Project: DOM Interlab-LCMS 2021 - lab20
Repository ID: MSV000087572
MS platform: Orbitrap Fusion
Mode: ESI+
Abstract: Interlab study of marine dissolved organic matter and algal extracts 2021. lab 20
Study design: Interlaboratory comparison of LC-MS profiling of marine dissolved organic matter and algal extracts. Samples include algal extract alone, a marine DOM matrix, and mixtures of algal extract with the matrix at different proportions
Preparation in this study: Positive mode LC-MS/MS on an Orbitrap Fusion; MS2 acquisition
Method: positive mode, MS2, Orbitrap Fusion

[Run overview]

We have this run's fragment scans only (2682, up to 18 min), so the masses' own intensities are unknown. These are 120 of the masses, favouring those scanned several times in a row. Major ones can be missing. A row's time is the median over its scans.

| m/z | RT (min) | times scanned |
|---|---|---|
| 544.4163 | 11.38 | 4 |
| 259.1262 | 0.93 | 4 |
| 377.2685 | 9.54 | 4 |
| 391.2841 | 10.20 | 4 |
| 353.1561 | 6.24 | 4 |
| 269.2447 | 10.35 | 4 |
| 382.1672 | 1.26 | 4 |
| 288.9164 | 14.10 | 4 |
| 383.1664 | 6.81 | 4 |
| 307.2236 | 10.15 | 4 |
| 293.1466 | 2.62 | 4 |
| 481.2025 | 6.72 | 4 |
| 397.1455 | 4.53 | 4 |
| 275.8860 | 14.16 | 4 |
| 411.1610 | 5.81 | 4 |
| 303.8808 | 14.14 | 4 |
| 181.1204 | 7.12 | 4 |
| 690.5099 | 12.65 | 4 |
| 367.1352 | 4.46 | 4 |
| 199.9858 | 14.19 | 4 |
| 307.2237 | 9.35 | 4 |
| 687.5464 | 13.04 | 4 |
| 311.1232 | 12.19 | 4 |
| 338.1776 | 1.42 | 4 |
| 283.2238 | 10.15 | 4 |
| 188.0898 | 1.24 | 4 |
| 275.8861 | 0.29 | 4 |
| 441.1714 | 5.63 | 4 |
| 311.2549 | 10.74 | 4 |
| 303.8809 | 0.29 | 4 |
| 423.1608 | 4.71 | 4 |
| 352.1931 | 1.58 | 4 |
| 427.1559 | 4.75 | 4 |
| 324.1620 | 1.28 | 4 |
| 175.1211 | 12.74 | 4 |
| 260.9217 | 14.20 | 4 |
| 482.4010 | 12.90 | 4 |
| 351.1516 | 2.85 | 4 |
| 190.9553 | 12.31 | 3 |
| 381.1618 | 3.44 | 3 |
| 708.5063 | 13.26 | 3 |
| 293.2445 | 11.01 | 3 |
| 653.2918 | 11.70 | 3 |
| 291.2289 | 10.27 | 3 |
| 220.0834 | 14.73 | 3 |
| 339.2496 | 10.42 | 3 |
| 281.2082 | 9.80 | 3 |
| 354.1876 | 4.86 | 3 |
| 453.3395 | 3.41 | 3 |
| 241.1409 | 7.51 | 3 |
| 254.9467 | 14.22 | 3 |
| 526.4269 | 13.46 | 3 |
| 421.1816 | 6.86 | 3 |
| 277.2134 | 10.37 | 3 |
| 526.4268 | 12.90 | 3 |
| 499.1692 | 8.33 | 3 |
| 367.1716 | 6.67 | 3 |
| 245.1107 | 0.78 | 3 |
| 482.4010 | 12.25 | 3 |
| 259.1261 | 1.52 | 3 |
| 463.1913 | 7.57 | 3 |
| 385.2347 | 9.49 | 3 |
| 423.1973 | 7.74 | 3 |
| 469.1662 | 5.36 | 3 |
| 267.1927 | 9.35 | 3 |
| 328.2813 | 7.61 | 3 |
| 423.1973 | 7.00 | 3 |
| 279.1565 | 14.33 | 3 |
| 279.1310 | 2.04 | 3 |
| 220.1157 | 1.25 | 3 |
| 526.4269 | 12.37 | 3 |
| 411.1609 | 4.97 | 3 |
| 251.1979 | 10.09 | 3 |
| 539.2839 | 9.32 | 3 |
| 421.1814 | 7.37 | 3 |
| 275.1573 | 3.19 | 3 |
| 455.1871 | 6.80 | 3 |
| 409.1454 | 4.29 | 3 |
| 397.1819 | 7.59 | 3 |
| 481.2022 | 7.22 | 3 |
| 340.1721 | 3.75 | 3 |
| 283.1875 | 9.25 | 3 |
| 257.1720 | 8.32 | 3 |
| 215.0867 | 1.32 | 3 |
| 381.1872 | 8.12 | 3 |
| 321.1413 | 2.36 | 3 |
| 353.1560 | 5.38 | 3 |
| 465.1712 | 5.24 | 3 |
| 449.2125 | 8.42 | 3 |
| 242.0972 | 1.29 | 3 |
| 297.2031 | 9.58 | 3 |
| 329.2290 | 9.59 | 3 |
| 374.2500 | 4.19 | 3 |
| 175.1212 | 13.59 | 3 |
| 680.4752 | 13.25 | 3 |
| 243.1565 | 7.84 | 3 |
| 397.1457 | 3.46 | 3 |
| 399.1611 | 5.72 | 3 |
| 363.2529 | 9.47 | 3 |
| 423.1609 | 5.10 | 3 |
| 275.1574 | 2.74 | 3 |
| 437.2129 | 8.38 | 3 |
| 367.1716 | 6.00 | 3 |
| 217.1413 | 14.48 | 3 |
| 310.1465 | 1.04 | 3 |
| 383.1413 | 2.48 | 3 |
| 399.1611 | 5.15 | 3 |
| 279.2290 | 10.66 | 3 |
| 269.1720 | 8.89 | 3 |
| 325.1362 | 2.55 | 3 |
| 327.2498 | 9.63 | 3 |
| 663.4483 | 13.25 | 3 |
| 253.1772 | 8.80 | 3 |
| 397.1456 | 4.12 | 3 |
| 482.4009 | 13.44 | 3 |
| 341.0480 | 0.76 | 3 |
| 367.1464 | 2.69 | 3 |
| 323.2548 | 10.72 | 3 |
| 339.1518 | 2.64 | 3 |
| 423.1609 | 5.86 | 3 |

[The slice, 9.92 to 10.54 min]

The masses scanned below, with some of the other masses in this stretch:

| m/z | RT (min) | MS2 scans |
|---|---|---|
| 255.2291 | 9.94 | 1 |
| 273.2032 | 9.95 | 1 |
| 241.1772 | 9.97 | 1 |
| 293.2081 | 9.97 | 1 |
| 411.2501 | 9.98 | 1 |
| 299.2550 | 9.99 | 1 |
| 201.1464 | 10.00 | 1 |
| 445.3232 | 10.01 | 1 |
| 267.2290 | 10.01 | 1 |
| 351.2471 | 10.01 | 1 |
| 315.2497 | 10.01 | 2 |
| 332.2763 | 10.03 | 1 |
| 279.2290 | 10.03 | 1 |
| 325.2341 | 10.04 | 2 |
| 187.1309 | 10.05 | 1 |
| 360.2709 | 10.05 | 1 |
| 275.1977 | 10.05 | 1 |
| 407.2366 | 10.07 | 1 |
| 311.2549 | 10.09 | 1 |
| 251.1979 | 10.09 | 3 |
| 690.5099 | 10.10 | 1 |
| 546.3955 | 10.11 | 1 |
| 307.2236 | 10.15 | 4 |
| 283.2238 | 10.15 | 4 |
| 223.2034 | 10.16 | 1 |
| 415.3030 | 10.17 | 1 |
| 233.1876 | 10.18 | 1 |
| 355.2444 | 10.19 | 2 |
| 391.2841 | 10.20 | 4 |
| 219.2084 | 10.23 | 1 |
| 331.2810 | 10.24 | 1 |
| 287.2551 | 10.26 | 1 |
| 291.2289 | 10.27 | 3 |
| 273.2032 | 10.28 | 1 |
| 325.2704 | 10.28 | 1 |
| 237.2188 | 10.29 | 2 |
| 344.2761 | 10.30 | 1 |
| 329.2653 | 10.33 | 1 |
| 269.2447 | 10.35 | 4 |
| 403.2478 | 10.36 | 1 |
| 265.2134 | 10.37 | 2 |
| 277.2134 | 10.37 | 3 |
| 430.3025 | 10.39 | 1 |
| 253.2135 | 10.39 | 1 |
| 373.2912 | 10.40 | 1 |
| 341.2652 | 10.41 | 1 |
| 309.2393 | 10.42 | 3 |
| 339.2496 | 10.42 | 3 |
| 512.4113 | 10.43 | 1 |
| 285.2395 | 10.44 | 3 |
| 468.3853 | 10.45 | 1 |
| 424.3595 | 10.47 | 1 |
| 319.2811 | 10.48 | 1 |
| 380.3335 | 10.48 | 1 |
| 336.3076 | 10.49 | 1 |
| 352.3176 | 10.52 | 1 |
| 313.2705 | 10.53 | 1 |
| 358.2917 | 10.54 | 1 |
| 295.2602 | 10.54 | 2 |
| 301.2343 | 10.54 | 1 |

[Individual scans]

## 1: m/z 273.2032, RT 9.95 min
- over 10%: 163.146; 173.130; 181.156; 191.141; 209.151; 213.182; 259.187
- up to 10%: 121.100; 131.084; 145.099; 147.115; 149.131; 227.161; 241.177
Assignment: C15H29O4+; most likely C15H28O4 as [M+H]+. No structure assigned. Class: Fatty Acyls.
Chance of each structure for C15H28O4 [M+H]+: Dimethyl brassylate, COC(=O)CCCCCCCCCCCC(=O)OC, p=0.15; other, p=0.85

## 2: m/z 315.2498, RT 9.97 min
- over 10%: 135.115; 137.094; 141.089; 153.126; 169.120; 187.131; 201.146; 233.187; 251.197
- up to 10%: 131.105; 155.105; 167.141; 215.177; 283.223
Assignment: Ion formula C18H35O4+; adduct and structure open.

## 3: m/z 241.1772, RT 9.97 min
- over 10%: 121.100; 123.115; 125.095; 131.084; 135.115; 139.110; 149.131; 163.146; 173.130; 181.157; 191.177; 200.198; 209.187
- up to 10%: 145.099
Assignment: Ion formula C14H25O3+; adduct and structure open.

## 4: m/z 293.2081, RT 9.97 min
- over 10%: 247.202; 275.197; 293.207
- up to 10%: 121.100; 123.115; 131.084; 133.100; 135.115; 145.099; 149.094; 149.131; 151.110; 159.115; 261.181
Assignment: Ion formula C18H29O3+; adduct and structure open.

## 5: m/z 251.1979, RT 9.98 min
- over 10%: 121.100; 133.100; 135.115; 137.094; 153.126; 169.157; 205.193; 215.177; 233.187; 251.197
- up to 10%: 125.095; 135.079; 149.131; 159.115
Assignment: Ion formula C16H27O2+; adduct and structure open.

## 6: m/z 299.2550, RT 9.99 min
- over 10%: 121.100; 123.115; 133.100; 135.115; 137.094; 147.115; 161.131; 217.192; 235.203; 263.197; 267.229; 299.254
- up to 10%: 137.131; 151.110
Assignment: Ion formula C18H35O3+; adduct and structure open.

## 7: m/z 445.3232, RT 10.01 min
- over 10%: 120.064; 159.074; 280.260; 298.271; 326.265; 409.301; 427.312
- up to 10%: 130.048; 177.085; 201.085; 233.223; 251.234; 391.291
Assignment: C23H45N2O6+; most likely C23H44N2O6 as [M+H]+. No structure assigned. Class: Carboxylic acids and derivatives.

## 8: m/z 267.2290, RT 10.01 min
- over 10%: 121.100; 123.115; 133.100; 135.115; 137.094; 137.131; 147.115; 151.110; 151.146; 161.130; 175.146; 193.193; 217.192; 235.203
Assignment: Ion formula C17H31O2+; adduct and structure open. Class: Fatty Acyls.

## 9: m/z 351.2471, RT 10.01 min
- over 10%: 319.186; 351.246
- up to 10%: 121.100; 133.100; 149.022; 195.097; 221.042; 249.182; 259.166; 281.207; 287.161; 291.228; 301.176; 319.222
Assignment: Small ions: 133.100 C10H13+, 121.100 C9H13+. Formula: undetermined. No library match.

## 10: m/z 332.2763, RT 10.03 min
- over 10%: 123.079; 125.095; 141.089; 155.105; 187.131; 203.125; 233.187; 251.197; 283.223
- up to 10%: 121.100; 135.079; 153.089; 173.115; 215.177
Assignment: C18H38NO4+; most likely C18H34O4 as [M+NH4]+. No structure assigned. Class: Fatty Acyls.

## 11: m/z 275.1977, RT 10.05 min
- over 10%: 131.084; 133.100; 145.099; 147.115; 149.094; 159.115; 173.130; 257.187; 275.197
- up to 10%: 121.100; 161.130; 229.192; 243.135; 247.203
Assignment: Ion formula C18H27O2+; adduct and structure open.

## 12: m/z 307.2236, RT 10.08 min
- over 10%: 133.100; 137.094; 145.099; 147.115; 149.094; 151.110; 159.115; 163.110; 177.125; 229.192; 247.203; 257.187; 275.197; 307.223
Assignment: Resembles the [M+H]+ spectrum of 8-[3-oxo-2-[(E)-pent-2-enyl]cyclopenten-1-yl]octanoic acid (CCC=CCC1=C(CCCCCCCC(=O)O)CCC1=O, m/z 293.2111); the precursor differs by +CH2. Likely C19H30O3, observed as [M+H]+. The scaffold is a hypothesis.

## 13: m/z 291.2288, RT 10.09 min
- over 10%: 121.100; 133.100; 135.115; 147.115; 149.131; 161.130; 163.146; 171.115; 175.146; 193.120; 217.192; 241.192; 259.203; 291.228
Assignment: Ion formula C19H31O2+; adduct and structure open.

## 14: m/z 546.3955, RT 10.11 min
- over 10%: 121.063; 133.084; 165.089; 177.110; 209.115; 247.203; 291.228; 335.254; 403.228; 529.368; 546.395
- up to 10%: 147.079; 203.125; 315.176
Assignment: C29H56NO8+; most likely C29H52O8 as [M+NH4]+. No structure assigned. Class: Benzene and substituted derivatives.
Chance of each structure for C29H52O8 [M+NH4]+: CCCCCCC(C)(C)c1ccc(OCCOCCOCCOCCOCCOCCOCCO)cc1, p=0.31; CCCCCCCCCc1ccc(OCCOCCOCCOCCOCCOCCOCCO)cc1, p=0.15; CCC(C)CCC(CC)c1ccc(OCCOCCOCCOCCOCCOCCOCCO)cc1, p=0.05; CC(C)CCCCCCc1ccc(OCCOCCOCCOCCOCCOCCOCCO)cc1, p=0.04; other, p=0.45

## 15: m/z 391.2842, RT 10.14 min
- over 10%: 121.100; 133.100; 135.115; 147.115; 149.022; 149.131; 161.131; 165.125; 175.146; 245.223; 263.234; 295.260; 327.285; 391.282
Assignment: Small ions: 165.125 C11H17O+, 161.131 C12H17+, 149.131 C11H17+, 147.115 C11H15+, 133.100 C10H13+. Ranked ion formulas (unconfirmed): C21H43O4S+ 0.29. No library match.

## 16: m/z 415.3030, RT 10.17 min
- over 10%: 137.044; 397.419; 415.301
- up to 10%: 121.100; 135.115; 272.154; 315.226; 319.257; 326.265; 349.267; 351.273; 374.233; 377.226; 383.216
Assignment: Small ions: 137.044 C5H5N4O+. Ranked ion formulas (unconfirmed): C24H39N4O2+ 0.21. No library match.

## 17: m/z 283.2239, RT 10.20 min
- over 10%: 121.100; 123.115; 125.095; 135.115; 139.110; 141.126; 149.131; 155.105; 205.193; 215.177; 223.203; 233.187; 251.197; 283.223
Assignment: Precursor loses CH4O to 251.197, C2H4O2 to 223.203. Tentatively the lipid FA 16:2;O methyl ester (C17H30O3, [M+H]+).

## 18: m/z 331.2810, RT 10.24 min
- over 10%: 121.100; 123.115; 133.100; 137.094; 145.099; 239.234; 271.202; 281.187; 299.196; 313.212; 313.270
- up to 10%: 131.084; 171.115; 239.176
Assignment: Precursor loses H2O to 313.270. Tentatively the lipid MG 16:0 (C19H38O4, [M+H]+).

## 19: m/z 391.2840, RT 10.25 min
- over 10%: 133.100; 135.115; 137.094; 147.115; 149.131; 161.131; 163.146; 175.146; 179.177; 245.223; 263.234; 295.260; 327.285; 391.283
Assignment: Small ions: 163.146 C12H19+, 161.131 C12H17+, 149.131 C11H17+, 147.115 C11H15+, 133.100 C10H13+. Ranked ion formulas (unconfirmed): C21H43O4S+ 0.46. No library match.

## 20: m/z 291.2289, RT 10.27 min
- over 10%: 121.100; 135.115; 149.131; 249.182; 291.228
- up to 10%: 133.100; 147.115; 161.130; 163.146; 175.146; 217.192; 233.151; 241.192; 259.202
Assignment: Precursor loses C3H6 to 249.182. Ion formula C19H31O2+; adduct and structure open. A better scan would help confirm this.

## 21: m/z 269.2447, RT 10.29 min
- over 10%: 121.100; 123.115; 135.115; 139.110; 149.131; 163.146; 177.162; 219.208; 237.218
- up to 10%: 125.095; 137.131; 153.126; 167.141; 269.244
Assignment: Precursor loses CH4O to 237.218. Tentatively the lipid FA 16:1 methyl ester (C17H32O2, [M+H]+).

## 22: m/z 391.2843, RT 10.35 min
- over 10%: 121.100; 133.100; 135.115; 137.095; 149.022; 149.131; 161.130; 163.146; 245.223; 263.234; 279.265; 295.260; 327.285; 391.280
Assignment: Small ions: 163.146 C12H19+, 149.131 C11H17+, 137.095 C9H13O+, 135.115 C10H15+, 133.100 C10H13+. Ranked ion formulas (unconfirmed): C21H43O4S+ 0.22. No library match.

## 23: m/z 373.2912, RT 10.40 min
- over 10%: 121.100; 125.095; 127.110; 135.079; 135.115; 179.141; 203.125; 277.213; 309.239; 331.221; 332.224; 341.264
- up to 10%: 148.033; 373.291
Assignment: Precursor loses CH4O to 341.264. Small ions: 135.115 C10H15+, 135.079 C9H11O+, 127.110 C8H15O+, 125.095 C8H13O+, 121.100 C9H13+. Formula: undetermined. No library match.

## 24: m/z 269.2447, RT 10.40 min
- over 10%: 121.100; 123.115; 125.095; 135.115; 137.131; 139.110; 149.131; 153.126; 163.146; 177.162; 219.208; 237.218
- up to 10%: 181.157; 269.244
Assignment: Precursor loses CH4O to 237.218. Tentatively the lipid FA 16:1 methyl ester (C17H32O2, [M+H]+).

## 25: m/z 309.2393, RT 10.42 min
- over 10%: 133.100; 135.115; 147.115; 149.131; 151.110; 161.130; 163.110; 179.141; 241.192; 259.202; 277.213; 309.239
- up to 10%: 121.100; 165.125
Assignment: Precursor loses CH4O to 277.213. Tentatively the lipid FA 18:3;O methyl ester (C19H32O3, [M+H]+). A better scan would help confirm this.

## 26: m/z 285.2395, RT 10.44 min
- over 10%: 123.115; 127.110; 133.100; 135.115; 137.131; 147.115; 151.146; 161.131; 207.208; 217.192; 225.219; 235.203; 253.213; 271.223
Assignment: Precursor loses CH4O to 253.213, C2H4O2 to 225.219. C17H33O3+; most likely C17H32O3 as [M+H]+. No structure assigned.

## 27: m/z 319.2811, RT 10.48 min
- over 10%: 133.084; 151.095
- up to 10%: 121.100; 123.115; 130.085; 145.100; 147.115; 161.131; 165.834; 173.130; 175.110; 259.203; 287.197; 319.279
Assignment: C18H39O4+; most likely C18H38O4 as [M+H]+. No structure assigned.

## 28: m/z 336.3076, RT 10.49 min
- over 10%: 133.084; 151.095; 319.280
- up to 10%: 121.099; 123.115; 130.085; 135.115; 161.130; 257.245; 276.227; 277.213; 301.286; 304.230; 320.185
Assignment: Elutes with scan 27, and the two masses fit one molecule, C18H38O4, as [M+H]+ there and [M+NH4]+ here. Precursor loses NH3 to 319.280. Likely Triethylene Glycol Monododecyl Ether, CCCCCCCCCCCCOCCOCCOCCO or a close isomer (C18H38O4, [M+NH4]+). Class: Organooxygen compounds.

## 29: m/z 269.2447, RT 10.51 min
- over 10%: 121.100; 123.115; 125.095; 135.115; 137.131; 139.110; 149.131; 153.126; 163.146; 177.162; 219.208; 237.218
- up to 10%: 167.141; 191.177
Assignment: Precursor loses CH4O to 237.218. Tentatively the lipid FA 16:1 methyl ester (C17H32O2, [M+H]+).

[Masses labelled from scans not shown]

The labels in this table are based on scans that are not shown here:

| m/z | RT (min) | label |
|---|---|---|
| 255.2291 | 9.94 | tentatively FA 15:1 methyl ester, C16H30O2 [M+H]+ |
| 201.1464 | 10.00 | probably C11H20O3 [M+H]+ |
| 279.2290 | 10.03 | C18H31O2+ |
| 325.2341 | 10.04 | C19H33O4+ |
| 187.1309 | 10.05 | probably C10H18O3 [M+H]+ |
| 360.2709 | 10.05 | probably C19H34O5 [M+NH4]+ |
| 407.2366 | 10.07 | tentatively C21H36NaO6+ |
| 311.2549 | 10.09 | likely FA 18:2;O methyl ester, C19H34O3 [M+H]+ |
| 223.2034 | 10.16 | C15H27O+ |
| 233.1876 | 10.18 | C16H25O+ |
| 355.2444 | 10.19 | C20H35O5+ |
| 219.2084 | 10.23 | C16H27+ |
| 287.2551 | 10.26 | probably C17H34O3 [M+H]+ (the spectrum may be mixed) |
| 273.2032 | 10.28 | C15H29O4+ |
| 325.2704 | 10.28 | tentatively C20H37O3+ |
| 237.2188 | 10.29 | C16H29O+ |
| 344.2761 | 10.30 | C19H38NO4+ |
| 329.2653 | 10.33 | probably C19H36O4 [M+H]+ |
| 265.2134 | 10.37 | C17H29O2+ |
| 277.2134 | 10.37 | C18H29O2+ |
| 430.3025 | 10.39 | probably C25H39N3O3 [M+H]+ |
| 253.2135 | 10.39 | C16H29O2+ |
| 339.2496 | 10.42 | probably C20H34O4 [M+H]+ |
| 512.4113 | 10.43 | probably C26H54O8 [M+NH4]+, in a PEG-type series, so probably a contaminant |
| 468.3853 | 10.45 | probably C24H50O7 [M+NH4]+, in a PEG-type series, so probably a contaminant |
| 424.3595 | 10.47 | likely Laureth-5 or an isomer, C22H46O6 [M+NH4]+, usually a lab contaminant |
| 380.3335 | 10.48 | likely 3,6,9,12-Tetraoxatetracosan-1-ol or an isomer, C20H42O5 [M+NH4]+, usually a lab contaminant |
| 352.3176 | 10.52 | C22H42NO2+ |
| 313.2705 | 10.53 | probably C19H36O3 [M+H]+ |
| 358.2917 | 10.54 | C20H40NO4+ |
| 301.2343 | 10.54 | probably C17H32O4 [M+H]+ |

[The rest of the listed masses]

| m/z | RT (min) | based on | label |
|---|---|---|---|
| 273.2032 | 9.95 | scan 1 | probably C15H28O4 [M+H]+ |
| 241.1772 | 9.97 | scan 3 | C14H25O3+ |
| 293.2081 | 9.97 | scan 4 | C18H29O3+ |
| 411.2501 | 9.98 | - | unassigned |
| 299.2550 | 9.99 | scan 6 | C18H35O3+ |
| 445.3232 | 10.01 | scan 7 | probably C23H44N2O6 [M+H]+ |
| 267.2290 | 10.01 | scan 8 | C17H31O2+ |
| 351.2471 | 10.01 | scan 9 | unassigned |
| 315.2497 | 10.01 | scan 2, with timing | probably [M+H]+ of the molecule that gives 332.2763 (C18H34O4) |
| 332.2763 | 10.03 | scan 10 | probably C18H34O4 [M+NH4]+ |
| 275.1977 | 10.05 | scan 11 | C18H27O2+ |
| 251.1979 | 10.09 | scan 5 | C16H27O2+ |
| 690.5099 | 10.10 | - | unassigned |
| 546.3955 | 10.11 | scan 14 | probably C29H52O8 [M+NH4]+ |
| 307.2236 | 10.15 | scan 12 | probably C19H30O3 [M+H]+ |
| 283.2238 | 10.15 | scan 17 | tentatively FA 16:2;O methyl ester, C17H30O3 [M+H]+ |
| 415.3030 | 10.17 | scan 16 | unassigned |
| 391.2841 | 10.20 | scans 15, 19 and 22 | unassigned |
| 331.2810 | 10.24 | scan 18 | tentatively MG 16:0, C19H38O4 [M+H]+ |
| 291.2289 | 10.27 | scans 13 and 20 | C19H31O2+ |
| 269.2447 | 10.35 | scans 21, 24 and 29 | tentatively FA 16:1 methyl ester, C17H32O2 [M+H]+ |
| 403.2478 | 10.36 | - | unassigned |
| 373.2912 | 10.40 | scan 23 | unassigned |
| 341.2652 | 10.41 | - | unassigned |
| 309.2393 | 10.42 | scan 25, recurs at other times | tentatively FA 18:3;O methyl ester, C19H32O3 [M+H]+ (perhaps background, or a peak's tail) |
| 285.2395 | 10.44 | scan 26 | probably C17H32O3 [M+H]+ |
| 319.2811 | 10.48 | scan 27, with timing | probably [M+H]+ of the molecule that gives 336.3076 (likely Triethylene Glycol Monododecyl Ether or an isomer), usually a lab contaminant |
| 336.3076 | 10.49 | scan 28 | likely Triethylene Glycol Monododecyl Ether or an isomer, C18H38O4 [M+NH4]+, usually a lab contaminant |
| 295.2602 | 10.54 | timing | probably [M+H-H2O]+ of the molecule that gives 313.2705 (C19H36O3) |

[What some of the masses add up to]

- At 10.03 min, 2 masses probably come from one molecule, C18H34O4: 332.2763 [M+NH4]+ and 315.2497 [M+H]+.
- At 10.49 min, 2 masses probably come from one molecule, likely Triethylene Glycol Monododecyl Ether or an isomer (C18H38O4), usually a lab contaminant: 336.3076 [M+NH4]+ and 319.2811 [M+H]+.
- At 10.53 min, 2 masses probably come from one molecule, C19H36O3: 313.2705 [M+H]+ and 295.2602 [M+H-H2O]+.